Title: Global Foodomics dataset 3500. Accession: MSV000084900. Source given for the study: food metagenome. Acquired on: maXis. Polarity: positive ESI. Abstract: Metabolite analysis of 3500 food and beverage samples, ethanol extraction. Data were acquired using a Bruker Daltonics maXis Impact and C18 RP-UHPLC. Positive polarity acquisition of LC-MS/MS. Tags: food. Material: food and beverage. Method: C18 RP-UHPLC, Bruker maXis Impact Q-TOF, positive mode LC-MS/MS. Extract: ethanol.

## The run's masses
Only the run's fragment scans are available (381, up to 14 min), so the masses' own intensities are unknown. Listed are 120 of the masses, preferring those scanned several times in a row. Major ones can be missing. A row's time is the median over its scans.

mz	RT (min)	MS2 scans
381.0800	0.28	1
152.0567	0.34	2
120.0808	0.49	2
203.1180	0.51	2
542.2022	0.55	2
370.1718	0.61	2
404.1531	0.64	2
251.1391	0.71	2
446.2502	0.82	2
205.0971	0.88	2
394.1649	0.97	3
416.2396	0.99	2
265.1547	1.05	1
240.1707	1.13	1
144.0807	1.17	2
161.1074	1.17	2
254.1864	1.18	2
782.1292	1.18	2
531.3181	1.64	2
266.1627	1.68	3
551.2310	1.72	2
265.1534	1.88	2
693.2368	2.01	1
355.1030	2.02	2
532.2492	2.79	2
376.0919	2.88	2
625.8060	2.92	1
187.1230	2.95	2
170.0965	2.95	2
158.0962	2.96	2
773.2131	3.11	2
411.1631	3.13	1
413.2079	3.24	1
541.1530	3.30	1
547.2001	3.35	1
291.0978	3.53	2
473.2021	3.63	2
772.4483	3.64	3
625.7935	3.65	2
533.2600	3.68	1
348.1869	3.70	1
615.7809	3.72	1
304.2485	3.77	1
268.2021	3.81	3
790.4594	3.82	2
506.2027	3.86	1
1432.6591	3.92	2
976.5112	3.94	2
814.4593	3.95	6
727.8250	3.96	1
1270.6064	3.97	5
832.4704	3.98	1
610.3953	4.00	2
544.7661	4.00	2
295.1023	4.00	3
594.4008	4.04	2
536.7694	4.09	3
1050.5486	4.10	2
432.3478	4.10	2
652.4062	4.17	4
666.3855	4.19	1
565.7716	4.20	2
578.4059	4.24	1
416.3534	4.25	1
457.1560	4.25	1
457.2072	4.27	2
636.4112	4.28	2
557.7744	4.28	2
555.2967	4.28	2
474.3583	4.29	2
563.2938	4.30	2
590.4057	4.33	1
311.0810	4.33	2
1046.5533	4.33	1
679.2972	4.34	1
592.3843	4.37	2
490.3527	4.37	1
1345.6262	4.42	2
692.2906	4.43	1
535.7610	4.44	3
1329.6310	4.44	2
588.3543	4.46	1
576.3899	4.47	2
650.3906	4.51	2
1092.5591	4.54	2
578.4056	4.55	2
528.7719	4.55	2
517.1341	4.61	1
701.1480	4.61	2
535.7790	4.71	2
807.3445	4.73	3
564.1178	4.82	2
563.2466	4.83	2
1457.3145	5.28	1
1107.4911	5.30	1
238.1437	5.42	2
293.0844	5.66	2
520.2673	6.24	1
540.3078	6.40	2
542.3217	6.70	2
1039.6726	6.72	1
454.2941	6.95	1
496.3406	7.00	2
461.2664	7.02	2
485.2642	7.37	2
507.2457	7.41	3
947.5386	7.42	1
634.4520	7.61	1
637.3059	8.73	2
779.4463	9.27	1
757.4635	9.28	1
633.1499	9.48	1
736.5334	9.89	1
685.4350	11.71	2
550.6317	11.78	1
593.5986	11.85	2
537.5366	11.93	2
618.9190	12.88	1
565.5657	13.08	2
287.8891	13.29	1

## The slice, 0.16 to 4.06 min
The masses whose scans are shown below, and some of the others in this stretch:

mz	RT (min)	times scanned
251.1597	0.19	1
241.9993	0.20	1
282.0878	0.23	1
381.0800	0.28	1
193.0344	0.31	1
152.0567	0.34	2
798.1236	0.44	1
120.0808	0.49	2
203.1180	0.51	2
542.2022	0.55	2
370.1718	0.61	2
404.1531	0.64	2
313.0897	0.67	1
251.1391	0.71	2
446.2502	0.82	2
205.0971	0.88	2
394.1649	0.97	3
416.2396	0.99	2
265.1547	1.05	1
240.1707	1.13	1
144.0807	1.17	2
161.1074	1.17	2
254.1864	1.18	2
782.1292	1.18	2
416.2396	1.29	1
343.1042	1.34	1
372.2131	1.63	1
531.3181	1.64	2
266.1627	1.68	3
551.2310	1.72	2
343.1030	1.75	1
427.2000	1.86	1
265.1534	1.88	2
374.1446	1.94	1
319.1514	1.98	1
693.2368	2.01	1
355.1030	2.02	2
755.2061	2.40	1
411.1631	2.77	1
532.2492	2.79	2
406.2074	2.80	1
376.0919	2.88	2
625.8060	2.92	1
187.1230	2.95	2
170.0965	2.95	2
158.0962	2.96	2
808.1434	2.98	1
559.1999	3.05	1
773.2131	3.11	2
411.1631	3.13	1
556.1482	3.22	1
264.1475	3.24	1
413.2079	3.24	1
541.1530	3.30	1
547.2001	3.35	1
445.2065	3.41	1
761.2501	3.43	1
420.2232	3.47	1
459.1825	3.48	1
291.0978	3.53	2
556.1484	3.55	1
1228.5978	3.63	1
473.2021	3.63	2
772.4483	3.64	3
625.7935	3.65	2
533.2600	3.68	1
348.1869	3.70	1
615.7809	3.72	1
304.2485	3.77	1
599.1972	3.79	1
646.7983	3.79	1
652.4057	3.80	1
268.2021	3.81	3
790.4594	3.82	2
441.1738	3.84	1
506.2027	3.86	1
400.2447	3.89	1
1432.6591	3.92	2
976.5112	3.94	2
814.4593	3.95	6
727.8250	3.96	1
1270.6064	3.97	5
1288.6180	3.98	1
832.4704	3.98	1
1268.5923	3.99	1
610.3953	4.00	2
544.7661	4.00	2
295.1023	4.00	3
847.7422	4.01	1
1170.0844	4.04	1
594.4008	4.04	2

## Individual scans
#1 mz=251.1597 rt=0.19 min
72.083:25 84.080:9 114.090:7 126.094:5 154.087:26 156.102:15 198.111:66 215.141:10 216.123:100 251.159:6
Likely formula C10H22N2O5 ([M+H]+, ion C10H23N2O5+). A better scan would help confirm this.
Fragment ions:
84.080 C5H10N+ (C5H13NO5 lost)
154.087 C8H12NO2+
156.102 C8H14NO2+
216.123 C10H18NO4+ (H2O + NH3 lost)
251.159 C10H23N2O5+ precursor

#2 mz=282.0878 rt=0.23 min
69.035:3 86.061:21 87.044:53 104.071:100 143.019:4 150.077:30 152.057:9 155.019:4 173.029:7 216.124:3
Small ions: 150.077 C6H8N5+, 87.044 C4H7O2+, 86.061 C4H8NO+.

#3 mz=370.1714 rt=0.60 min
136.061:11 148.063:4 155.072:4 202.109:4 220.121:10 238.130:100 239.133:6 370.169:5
Tentatively CC(C)(O)C(O)CNc1ncnc2c1ncn2C1OC(CO)C(O)C1O or a related isomer (C15H23N5O6, [M+H]+). Likely class: Purine nucleosides.
Fragment ions:
202.109 C10H12N5+ (C5H12O6 lost)
220.121 C12H16N2O2+•
238.130 C10H16N5O2+ (C5H8O4 lost)
370.169 C15H24N5O6+ precursor
Candidates for C15H23N5O6 [M+H]+, with the chance of each:
CC(C)(O)C(O)CNc1ncnc2c1ncn2C1OC(CO)C(O)C1O 0.18
OCC(CO)CCNc1ncnc2c1ncn2C1OC(CO)C(O)C1O (in silico) 0.07
CC(O)(CO)CCNc1ncnc2c1ncn2C1OC(CO)C(O)C1O (in silico) 0.04
not listed 0.71

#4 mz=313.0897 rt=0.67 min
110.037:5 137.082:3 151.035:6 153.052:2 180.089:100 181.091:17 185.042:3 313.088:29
The ion is C12H18NaO8+. A better scan would help confirm this. Some main peaks are unassigned, so the spectrum may be mixed.

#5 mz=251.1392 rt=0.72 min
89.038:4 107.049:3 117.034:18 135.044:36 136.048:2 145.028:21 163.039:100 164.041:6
[M+H]+ of C13H18N2O3, probably Caffeoyl putrescin, NCCCCNC(=O)C=Cc1ccc(O)c(O)c1. Likely class: Cinnamic acids and derivatives.
Fragment ions:
117.034 C8H5O+ (C5H14N2O2 lost)
135.044 C8H7O2+ (piece *C=Cc1ccc(O)c(O)c1)
163.039 C9H7O3+ caffeoyl acylium
Candidates for C13H18N2O3 [M+H]+, with the chance of each:
Caffeoyl putrescin, NCCCCNC(=O)C=Cc1ccc(O)c(O)c1 0.88
not listed 0.12

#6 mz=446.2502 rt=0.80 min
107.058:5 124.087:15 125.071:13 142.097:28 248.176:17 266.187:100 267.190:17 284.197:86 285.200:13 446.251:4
Likely formula C20H35N3O8 ([M+H]+, ion C20H36N3O8+).
Fragment ions:
124.087 C6H10N3+
125.071 C6H9N2O+
142.097 C6H12N3O+
248.176 C14H22N3O+ (C6H14O7 lost)
266.187 C14H24N3O2+ (C6H12O6 lost)
284.197 C14H26N3O3+ (C6H10O5 lost)
446.251 C20H36N3O8+ precursor

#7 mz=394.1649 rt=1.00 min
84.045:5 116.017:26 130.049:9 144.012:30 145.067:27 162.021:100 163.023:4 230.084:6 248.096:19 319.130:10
Likely formula C15H27N3O7S ([M+H]+, ion C15H28N3O7S+). Likely class: Carboxylic acids and derivatives.
Fragment ions:
84.045 C4H6NO+
116.017 C4H6NOS+
144.012 C5H6NO2S+
145.067 C7H13OS+
162.021 C5H8NO3S+
230.084 C10H16NO3S+ (C5H12N2O4 lost)
248.096 C10H18NO4S+ (C5H10N2O3 lost)
Candidates for C15H27N3O7S [M+H]+, with the chance of each:
NC(CCC(=O)NC(CSCCCCCO)C(=O)NCC(=O)O)C(=O)O 0.09
CC(C)(CCO)SCC(NC(=O)CCC(N)C(=O)O)C(=O)NCC(=O)O 0.09
CCCC(O)CSCC(NC(=O)CCC(N)C(=O)O)C(=O)NCC(=O)O 0.05
not listed 0.77

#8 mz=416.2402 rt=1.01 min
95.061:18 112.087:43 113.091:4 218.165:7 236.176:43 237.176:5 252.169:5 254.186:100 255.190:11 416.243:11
Likely formula C19H33N3O7 ([M+H]+, ion C19H34N3O7+).
Fragment ions:
112.087 C5H10N3+
218.165 C13H20N3+ (C6H14O7 lost)
236.176 C13H22N3O+ (C6H12O6 lost)
254.186 C13H24N3O2+ (C6H10O5 lost)
416.243 C19H34N3O7+ precursor

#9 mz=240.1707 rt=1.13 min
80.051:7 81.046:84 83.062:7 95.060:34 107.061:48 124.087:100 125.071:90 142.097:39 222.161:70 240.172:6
[M+H]+ of C12H21N3O2, probably CCCCCC(=O)NC(CO)Cc1cnc[nH]1. Likely class: Fatty Acyls.
Fragment ions:
81.046 C4H5N2+ (piece *Cc1cnc[nH]1)
95.060 C5H7N2+ (C7H15NO2 lost)
107.061 C6H7N2+ (C6H15NO2 lost)
124.087 C6H10N3+ (C6H12O2 lost)
125.071 C6H9N2O+ (piece *C(CO)Cc1cnc[nH]1)
142.097 C6H12N3O+ (piece *NC(CO)Cc1cnc[nH]1)
222.161 C12H20N3O+ (H2O lost)
240.172 C12H22N3O2+ precursor
Candidates for C12H21N3O2 [M+H]+, with the chance of each:
CCCCCC(=O)NC(CO)Cc1cnc[nH]1 0.73
not listed 0.27

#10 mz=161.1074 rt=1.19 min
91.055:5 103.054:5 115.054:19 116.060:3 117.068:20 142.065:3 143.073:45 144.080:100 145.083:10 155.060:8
[M+H]+ of C10H12N2, probably Tryptamine, NCCc1c[nH]c2ccccc12. Likely class: Indoles and derivatives.
Fragment ions:
91.055 C7H7+ (C3H6N2 lost)
103.054 C8H7+ (C2H6N2 lost)
115.054 C9H7+ (CH6N2 lost)
143.073 C10H9N+•
144.080 C10H10N+ (NH3 lost)
Candidates for C10H12N2 [M+H]+, with the chance of each:
Tryptamine, NCCc1c[nH]c2ccccc12 0.83
not listed 0.17

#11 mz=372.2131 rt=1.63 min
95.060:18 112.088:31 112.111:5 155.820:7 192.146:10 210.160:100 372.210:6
Likely formula C17H29N3O6 ([M+H]+, ion C17H30N3O6+).
Fragment ions:
95.060 C5H7N2+
210.160 C11H20N3O+ (C6H10O5 lost)
372.210 C17H30N3O6+ precursor
Candidates for C17H29N3O6 [M+H]+, with the chance of each:
CCCCCC(=O)NCCc1cncn1C1OC(CO)C(O)C(O)C1O (in silico) 0.13
not listed 0.87

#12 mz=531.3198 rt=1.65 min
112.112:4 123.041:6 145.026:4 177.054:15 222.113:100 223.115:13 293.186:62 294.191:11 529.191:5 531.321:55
[M+H]+ of C28H42N4O6, probably Kukoamine A, O=C(CCc1ccc(O)c(O)c1)NCCCNCCCCNCCCNC(=O)CCc1ccc(O)c(O)c1. Likely class: Phenols.
Fragment ions:
177.054 C10H9O3+
222.113 C12H16NO3+ (piece *CCCNC(=O)CCc1ccc(O)c(O)c1)
293.186 C16H25N2O3+ (piece *CCCCNCCCNC(=O)CCc1ccc(O)c(O)c1)
531.321 C28H43N4O6+ precursor
Candidates for C28H42N4O6 [M+H]+, with the chance of each:
Kukoamine A, O=C(CCc1ccc(O)c(O)c1)NCCCNCCCCNCCCNC(=O)CCc1ccc(O)c(O)c1 0.82
Kukoamine B, NCCCN(CCCCNCCCNC(=O)CCc1ccc(O)c(O)c1)C(=O)CCc1ccc(O)c(O)c1 0.14
not listed 0.04

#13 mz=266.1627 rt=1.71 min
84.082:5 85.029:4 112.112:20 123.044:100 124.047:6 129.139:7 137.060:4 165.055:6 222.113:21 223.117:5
Small ions: 129.139 C7H17N2+, 112.112 C7H14N+.

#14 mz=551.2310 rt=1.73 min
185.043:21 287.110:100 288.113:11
Best ion formula, uncertain: C22H40NaO14+.
Fragment ions:
185.043 C6H10NaO5+
287.110 C11H20NaO7+

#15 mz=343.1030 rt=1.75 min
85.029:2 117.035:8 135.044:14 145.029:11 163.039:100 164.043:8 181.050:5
Tentatively Caffeic acid hexoside, O=C(C=Cc1ccc(O)c(O)c1)OC1OC(CO)C(O)C(O)C1O or a related isomer (C15H18O9, [M+H]+). Likely class: Cinnamic acids and derivatives.
Fragment ions:
135.044 C8H7O2+
145.029 C9H5O2+ (C6H14O7 lost)
163.039 C9H7O3+ (C6H12O6 lost)
181.050 C9H9O4+ (C6H10O5 lost)

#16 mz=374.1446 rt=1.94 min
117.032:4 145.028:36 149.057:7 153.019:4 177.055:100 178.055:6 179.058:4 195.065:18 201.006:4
Tentatively COc1cc(C=CC(=O)O)ccc1OC1OC(CO)C(O)C(O)C1O or a related isomer (C16H20O9, [M+NH4]+). Likely class: Organooxygen compounds.
Fragment ions:
145.028 C9H5O2+
177.055 C10H9O3+ (C6H15NO6 lost)
195.065 C10H11O4+ (C6H13NO5 lost)
Candidates for C16H20O9 [M+NH4]+, with the chance of each:
COc1cc(C=CC(=O)O)ccc1OC1OC(CO)C(O)C(O)C1O 0.36
Feruloyl Hexoside, COc1cc(C=CC(=O)OC2OC(CO)C(O)C(O)C2O)ccc1O 0.12
not listed 0.52

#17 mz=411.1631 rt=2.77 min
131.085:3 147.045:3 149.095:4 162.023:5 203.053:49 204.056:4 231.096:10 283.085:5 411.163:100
Likely formula C18H28O9 ([M+Na]+, ion C18H28NaO9+).
Fragment ions:
131.085 C10H11+
147.045 C9H7O2+
149.095 C10H13O+
203.053 C6H12NaO6+
411.163 C18H28NaO9+ precursor

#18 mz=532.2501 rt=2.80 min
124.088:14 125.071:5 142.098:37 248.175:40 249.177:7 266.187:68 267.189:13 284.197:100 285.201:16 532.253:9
Best ion formula, uncertain: C23H38N3O11+.
Fragment ions:
124.088 C6H10N3+
125.071 C6H9N2O+
142.098 C6H12N3O+
248.175 C14H22N3O+
266.187 C14H24N3O2+
284.197 C14H26N3O3+
532.253 C23H38N3O11+ precursor

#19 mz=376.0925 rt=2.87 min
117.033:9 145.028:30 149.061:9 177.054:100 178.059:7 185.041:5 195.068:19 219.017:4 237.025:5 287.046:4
Small ions: 117.033 C8H5O+.

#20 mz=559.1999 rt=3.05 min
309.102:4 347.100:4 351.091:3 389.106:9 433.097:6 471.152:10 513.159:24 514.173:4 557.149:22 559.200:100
The ion is C23H36NaO14+. This ion alone may not settle the call.

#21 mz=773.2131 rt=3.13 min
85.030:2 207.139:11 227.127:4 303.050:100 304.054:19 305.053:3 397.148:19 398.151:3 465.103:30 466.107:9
Tentatively CC1OC(OCC2OC(Oc3cc(O)c4c(=O)c(OC5OC(CO)C(O)C(O)C5O)c(-c5ccc(O)c(O)c5)oc4c3)C(O)C(O)C2O)C(O)C(O)C1O or a related isomer (C33H40O21, [M+H]+). Likely class: Flavonoids.
Fragment ions:
207.139 C13H19O2+
303.050 C15H11O7+
465.103 C21H21O12+

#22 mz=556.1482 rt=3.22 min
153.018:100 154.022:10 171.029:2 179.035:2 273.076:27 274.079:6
Best ion formula, uncertain: C24H30NO12S+.
Fragment ions:
153.018 C7H5O4+
273.076 C15H13O5+

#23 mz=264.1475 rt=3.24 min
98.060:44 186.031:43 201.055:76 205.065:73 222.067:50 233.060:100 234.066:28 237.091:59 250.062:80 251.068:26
Small ions: 98.060 C5H8NO+.

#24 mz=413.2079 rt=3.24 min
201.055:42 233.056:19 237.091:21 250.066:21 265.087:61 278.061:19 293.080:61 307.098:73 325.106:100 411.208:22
Likely formula C23H28N2O5 ([M+H]+, ion C23H29N2O5+).

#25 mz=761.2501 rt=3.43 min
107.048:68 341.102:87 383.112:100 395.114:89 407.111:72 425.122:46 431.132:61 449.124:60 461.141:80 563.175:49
Likely formula C33H44O20 ([M+H]+, ion C33H45O20+).

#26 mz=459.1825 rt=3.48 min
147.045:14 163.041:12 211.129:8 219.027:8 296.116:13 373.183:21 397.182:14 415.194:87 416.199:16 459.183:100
Likely formula C19H32O11 ([M+Na]+, ion C19H32NaO11+).
Fragment ions:
211.129 C10H20NaO3+
373.183 C16H30NaO8+ (C3H2O3 lost)
397.182 C18H30NaO8+ (CH2O3 lost)
415.194 C18H32NaO9+ (CO2 lost)
459.183 C19H32NaO11+ precursor

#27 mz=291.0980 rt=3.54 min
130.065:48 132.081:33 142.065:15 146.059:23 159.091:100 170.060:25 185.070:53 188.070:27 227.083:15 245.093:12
[M+H]+ of C14H14N2O5; best candidate, uncertain: Malonyltryptophan, O=C(O)CC(=O)NC(Cc1c[nH]c2ccccc12)C(=O)O.
Fragment ions:
130.065 C9H8N+ (C5H7NO5 lost)
132.081 C9H10N+ (C5H5NO5 lost)
142.065 C10H8N+ (C4H7NO5 lost)
146.059 C9H8NO+ (C5H7NO4 lost)
159.091 C10H11N2+ (C4H4O5 lost)
170.060 C11H8NO+ (C3H7NO4 lost)
185.070 C11H9N2O+ (C3H6O4 lost)
188.070 C11H10NO2+ (C3H5NO3 lost)
245.093 C13H13N2O3+ (CH2O2 lost)
Candidates for C14H14N2O5 [M+H]+, with the chance of each:
Malonyltryptophan, O=C(O)CC(=O)NC(Cc1c[nH]c2ccccc12)C(=O)O 0.67
not listed 0.33

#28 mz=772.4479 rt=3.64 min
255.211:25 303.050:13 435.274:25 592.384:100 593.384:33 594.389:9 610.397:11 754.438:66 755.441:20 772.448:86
Likely formula C39H65NO14 ([M+H]+, ion C39H66NO14+). Likely class: Steroids and steroid derivatives.
Fragment ions:
255.211 C19H27+
303.050 C15H11O7+
435.274 C25H39O6+
592.384 C33H54NO8+ (C6H12O6 lost)
593.384 C37H53O6+
754.438 C39H64NO13+ (H2O lost)
772.448 C39H66NO14+ precursor

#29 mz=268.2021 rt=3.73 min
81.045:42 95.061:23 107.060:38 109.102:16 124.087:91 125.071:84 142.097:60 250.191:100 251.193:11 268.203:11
[M+H]+ of C14H25N3O2; best candidate, uncertain: CCCCCCCC(=O)NC(CO)Cc1cnc[nH]1. Likely class: Fatty Acyls.
Fragment ions:
81.045 C4H5N2+ (C10H21NO2 lost)
95.061 C5H7N2+ (C9H19NO2 lost)
107.060 C6H7N2+ (C8H19NO2 lost)
109.102 C8H13+ (C6H13N3O2 lost)
124.087 C6H10N3+ (C8H16O2 lost)
125.071 C6H9N2O+ (C8H17NO lost)
142.097 C6H12N3O+ (C8H14O lost)
250.191 C14H24N3O+ (H2O lost)
268.203 C14H26N3O2+ precursor
Candidates for C14H25N3O2 [M+H]+, with the chance of each:
CCCCCCCC(=O)NC(CO)Cc1cnc[nH]1 0.64
not listed 0.36

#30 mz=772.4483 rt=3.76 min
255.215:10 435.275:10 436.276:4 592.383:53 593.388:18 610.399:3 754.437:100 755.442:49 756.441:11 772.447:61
Likely formula C39H65NO14 ([M+H]+, ion C39H66NO14+).
Fragment ions:
435.275 C25H39O6+
592.383 C33H54NO8+ (C6H12O6 lost)
754.437 C39H64NO13+ (H2O lost)
772.447 C39H66NO14+ precursor

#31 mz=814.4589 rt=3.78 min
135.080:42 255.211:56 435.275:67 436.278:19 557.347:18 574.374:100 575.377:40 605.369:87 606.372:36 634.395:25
Neutral losses: C6H12O6 to 634.395. Small ions: 135.080 C9H11O+.

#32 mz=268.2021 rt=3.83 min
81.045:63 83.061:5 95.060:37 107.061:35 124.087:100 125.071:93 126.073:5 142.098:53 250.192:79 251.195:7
[M+H]+ of C14H25N3O2; best candidate, uncertain: CCCCCCCC(=O)NC(CO)Cc1cnc[nH]1. Likely class: Fatty Acyls.
Fragment ions:
81.045 C4H5N2+ (C10H21NO2 lost)
83.061 C4H7N2+ (C10H19NO2 lost)
95.060 C5H7N2+ (C9H19NO2 lost)
107.061 C6H7N2+ (C8H19NO2 lost)
124.087 C6H10N3+ (C8H16O2 lost)
125.071 C6H9N2O+ (C8H17NO lost)
142.098 C6H12N3O+ (C8H14O lost)
250.192 C14H24N3O+ (H2O lost)
Candidates for C14H25N3O2 [M+H]+, with the chance of each:
CCCCCCCC(=O)NC(CO)Cc1cnc[nH]1 0.64
not listed 0.36

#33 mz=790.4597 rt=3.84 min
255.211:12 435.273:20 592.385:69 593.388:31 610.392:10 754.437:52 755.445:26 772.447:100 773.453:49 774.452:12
Best ion formula, uncertain: C39H68NO15+. This ion alone may not settle the call.
Fragment ions:
255.211 C19H27+
435.273 C25H39O6+
592.385 C33H54NO8+ (C6H14O7 lost)
754.437 C39H64NO13+ (2 H2O lost)
755.445 C39H65NO13+•
772.447 C39H66NO14+ (H2O lost)

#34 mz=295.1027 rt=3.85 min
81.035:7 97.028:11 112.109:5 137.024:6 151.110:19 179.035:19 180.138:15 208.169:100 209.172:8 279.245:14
The ion is C11H19O9+. A better scan would help confirm this. Some main peaks are unassigned, so the spectrum may be mixed.

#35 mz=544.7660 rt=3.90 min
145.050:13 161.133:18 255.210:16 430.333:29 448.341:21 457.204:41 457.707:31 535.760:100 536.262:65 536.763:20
Small ions: 161.133 C12H17+, 145.050 C7H5N4+.

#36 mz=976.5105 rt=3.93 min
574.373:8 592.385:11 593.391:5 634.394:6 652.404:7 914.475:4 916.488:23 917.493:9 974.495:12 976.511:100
Neutral losses: C2H4O2 to 916.488, C12H20O10 to 652.404.

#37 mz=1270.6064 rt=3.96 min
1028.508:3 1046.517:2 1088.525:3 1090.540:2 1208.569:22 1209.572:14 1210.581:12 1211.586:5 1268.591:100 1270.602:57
Best ion formula, uncertain: C58H96NO29+.

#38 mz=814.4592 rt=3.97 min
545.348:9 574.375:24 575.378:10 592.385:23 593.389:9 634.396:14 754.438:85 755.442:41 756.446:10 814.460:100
Neutral losses: C2H4O2 to 754.438, C6H12O6 to 634.396.

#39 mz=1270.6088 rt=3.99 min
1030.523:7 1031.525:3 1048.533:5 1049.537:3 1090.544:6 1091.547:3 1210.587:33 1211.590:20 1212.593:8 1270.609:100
Likely formula C58H95NO29 ([M+H]+, ion C58H96NO29+).
Fragment ions:
1030.523 C50H80NO21+
1031.525 C47H83O24+
1048.533 C50H82NO22+
1049.537 C47H85O25+
1090.544 C52H84NO23+ (C6H12O6 lost)
1091.547 C49H87O26+ (C9H9NO3 lost)
1210.587 C56H92NO27+ (C2H4O2 lost)
1211.590 C56H93NO27+•
1270.609 C58H96NO29+ precursor
Candidates for C58H95NO29 [M+H]+, with the chance of each:
Esculeoside A, CC(=O)OC1CC(COC2OC(CO)C(O)C(O)C2O)CNC12OC1CC3C4CCC5CC(OC6OC(CO)C(OC7OC(CO)C(O)C(OC8OCC(O)C(O)C8O)C7OC7OC(CO)C(O)C(O)C7O)C(O)C6O)CCC5(C)C4CCC3(C)C1C2C 0.47
CC(=O)OC1C(OC2OC(CO)C(O)C(O)C2O)C(C)CNC12OC1CC3C4CCC5CC(OC6OC(CO)C(OC7OC(CO)C(O)C(OC8OCC(O)C(O)C8O)C7OC7OC(CO)C(O)C(O)C7O)C(O)C6O)CCC5(C)C4CCC3(C)C1C2C 0.09
CC(=O)OC1CC(COC2OC(CO)C(O)C(O)C2O)CNC12OC1CC3C4CCC5CC(OC6OC(CO)C(OC7OC(CO)C(OC8OCC(O)C(O)C8O)C(O)C7OC7OC(CO)C(O)C(O)C7O)C(O)C6O)CCC5(C)C4CCC3(C)C1C2C 0.09
CC(=O)OC1CC(COC2OC(CO)C(O)C(O)C2O)CNC12OC1CC3C4CCC5CC(OC6OC(CO)C(OC7OC(CO)C(O)C(O)C7OC7OC(CO)C(O)C(OC8OCC(O)C(O)C8O)C7O)C(O)C6O)CCC5(C)C4CCC3(C)C1C2C 0.06
not listed 0.29

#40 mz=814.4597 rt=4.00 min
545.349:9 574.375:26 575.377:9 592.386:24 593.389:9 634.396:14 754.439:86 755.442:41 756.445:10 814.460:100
Neutral losses: C2H4O2 to 754.439, C6H12O6 to 634.396.

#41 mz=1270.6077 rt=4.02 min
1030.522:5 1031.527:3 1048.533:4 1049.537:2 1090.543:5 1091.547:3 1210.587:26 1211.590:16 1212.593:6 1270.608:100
Likely formula C58H95NO29 ([M+H]+, ion C58H96NO29+).
Fragment ions:
1030.522 C50H80NO21+
1031.527 C47H83O24+
1048.533 C50H82NO22+
1090.543 C52H84NO23+ (C6H12O6 lost)
1091.547 C49H87O26+ (C9H9NO3 lost)
1210.587 C56H92NO27+ (C2H4O2 lost)
1211.590 C56H93NO27+•
1270.608 C58H96NO29+ precursor
Candidates for C58H95NO29 [M+H]+, with the chance of each:
Esculeoside A, CC(=O)OC1CC(COC2OC(CO)C(O)C(O)C2O)CNC12OC1CC3C4CCC5CC(OC6OC(CO)C(OC7OC(CO)C(O)C(OC8OCC(O)C(O)C8O)C7OC7OC(CO)C(O)C(O)C7O)C(O)C6O)CCC5(C)C4CCC3(C)C1C2C 0.47
CC(=O)OC1C(OC2OC(CO)C(O)C(O)C2O)C(C)CNC12OC1CC3C4CCC5CC(OC6OC(CO)C(OC7OC(CO)C(O)C(OC8OCC(O)C(O)C8O)C7OC7OC(CO)C(O)C(O)C7O)C(O)C6O)CCC5(C)C4CCC3(C)C1C2C 0.09
CC(=O)OC1CC(COC2OC(CO)C(O)C(O)C2O)CNC12OC1CC3C4CCC5CC(OC6OC(CO)C(OC7OC(CO)C(OC8OCC(O)C(O)C8O)C(O)C7OC7OC(CO)C(O)C(O)C7O)C(O)C6O)CCC5(C)C4CCC3(C)C1C2C 0.09
CC(=O)OC1CC(COC2OC(CO)C(O)C(O)C2O)CNC12OC1CC3C4CCC5CC(OC6OC(CO)C(OC7OC(CO)C(O)C(O)C7OC7OC(CO)C(O)C(OC8OCC(O)C(O)C8O)C7O)C(O)C6O)CCC5(C)C4CCC3(C)C1C2C 0.06
not listed 0.29

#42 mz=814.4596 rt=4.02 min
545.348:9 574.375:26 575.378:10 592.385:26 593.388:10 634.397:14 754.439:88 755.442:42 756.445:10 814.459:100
Neutral losses: C2H4O2 to 754.439, C6H12O6 to 634.397.

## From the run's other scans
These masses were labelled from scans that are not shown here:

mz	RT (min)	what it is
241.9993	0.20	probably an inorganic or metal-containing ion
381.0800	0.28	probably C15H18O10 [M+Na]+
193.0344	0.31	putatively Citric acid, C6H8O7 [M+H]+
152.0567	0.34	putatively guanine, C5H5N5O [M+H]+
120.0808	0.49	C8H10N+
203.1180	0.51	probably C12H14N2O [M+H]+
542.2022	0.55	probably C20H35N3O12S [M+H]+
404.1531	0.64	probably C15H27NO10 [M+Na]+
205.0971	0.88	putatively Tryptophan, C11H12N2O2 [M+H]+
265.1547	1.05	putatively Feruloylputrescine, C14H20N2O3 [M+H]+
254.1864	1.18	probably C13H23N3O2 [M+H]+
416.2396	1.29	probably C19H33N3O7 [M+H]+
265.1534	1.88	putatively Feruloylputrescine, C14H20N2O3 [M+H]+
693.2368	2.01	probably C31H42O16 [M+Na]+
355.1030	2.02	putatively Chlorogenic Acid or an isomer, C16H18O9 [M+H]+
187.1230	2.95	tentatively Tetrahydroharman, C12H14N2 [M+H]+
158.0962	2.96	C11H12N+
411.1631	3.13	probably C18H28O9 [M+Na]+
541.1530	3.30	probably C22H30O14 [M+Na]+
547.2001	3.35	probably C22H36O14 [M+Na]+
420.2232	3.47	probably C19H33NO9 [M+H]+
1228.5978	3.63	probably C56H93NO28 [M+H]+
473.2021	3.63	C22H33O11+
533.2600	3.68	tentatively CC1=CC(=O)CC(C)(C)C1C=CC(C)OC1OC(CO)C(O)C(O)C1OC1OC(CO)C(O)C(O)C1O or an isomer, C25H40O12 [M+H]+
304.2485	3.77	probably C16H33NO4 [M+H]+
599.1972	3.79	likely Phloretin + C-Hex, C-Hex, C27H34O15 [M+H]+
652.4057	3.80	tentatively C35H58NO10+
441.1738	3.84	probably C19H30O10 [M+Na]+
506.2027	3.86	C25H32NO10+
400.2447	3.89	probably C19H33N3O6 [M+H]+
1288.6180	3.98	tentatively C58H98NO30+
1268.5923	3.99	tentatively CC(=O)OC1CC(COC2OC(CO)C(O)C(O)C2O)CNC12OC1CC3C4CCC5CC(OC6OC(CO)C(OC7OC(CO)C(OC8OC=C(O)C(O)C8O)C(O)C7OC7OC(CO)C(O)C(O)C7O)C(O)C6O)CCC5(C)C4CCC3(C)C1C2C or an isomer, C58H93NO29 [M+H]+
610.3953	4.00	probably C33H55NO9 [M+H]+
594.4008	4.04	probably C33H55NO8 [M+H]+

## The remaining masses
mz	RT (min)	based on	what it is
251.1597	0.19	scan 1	probably C10H22N2O5 [M+H]+
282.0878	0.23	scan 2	unassigned
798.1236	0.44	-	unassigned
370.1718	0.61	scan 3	tentatively CC(C)(O)C(O)CNc1ncnc2c1ncn2C1OC(CO)C(O)C1O or an isomer, C15H23N5O6 [M+H]+
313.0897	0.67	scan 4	probably C12H18NaO8+ (the spectrum may be mixed)
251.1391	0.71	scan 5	likely Caffeoyl putrescin, C13H18N2O3 [M+H]+
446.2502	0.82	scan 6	probably C20H35N3O8 [M+H]+
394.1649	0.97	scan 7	probably C15H27N3O7S [M+H]+
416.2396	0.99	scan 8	probably C19H33N3O7 [M+H]+
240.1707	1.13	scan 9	likely CCCCCC(=O)NC(CO)Cc1cnc[nH]1, C12H21N3O2 [M+H]+
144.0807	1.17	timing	probably [M+H-NH3]+ of the molecule that gives 161.1074 (likely Tryptamine)
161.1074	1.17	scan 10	likely Tryptamine, C10H12N2 [M+H]+
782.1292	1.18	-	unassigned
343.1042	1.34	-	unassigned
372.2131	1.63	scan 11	probably C17H29N3O6 [M+H]+
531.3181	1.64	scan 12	likely Kukoamine A, C28H42N4O6 [M+H]+
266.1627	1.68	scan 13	unassigned
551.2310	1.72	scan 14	tentatively C22H40NaO14+
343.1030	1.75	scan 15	tentatively Caffeic acid hexoside or an isomer, C15H18O9 [M+H]+
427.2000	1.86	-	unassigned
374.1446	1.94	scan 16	tentatively COc1cc(C=CC(=O)O)ccc1OC1OC(CO)C(O)C(O)C1O or an isomer, C16H20O9 [M+NH4]+
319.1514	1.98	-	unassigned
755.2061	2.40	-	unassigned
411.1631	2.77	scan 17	probably C18H28O9 [M+Na]+
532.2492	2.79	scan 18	tentatively C23H38N3O11+
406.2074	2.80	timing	probably [M+NH4]+ of the molecule that gives 411.1631 (C18H28O9)
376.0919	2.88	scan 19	unassigned
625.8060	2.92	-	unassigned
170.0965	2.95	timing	probably [M+H-NH3]+ of the molecule that gives 187.1230 (tentatively Tetrahydroharman)
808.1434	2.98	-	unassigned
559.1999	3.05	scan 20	probably C23H36NaO14+
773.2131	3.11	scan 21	tentatively CC1OC(OCC2OC(Oc3cc(O)c4c(=O)c(OC5OC(CO)C(O)C(O)C5O)c(-c5ccc(O)c(O)c5)oc4c3)C(O)C(O)C2O)C(O)C(O)C1O or an isomer, C33H40O21 [M+H]+
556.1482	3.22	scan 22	tentatively C24H30NO12S+
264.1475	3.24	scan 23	unassigned
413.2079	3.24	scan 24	probably C23H28N2O5 [M+H]+
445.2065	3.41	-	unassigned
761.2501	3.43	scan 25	probably C33H44O20 [M+H]+
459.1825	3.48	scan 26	probably C19H32O11 [M+Na]+
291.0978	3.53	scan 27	tentatively Malonyltryptophan, C14H14N2O5 [M+H]+
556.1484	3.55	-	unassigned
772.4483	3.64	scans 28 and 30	probably C39H65NO14 [M+H]+
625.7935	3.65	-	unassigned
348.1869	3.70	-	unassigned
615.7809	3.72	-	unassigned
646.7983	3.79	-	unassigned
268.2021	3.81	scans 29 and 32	tentatively CCCCCCCC(=O)NC(CO)Cc1cnc[nH]1, C14H25N3O2 [M+H]+
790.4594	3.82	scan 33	tentatively C39H68NO15+
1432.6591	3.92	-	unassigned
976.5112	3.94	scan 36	unassigned
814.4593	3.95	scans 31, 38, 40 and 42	unassigned
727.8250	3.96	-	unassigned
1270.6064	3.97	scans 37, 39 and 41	probably C58H95NO29 [M+H]+
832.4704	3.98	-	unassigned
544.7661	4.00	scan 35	unassigned
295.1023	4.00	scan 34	probably C11H19O9+ (the spectrum may be mixed)
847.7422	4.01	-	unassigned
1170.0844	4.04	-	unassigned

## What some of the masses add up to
- At 1.17 min, 2 masses probably come from one molecule, likely Tryptamine (C10H12N2): 161.1074 [M+H]+ and 144.0807 [M+H-NH3]+.
- At 2.77 min, 2 masses probably come from one molecule, C18H28O9: 411.1631 [M+Na]+ and 406.2074 [M+NH4]+.
- At 2.95 min, 2 masses probably come from one molecule, tentatively Tetrahydroharman (C12H14N2): 187.1230 [M+H]+ and 170.0965 [M+H-NH3]+.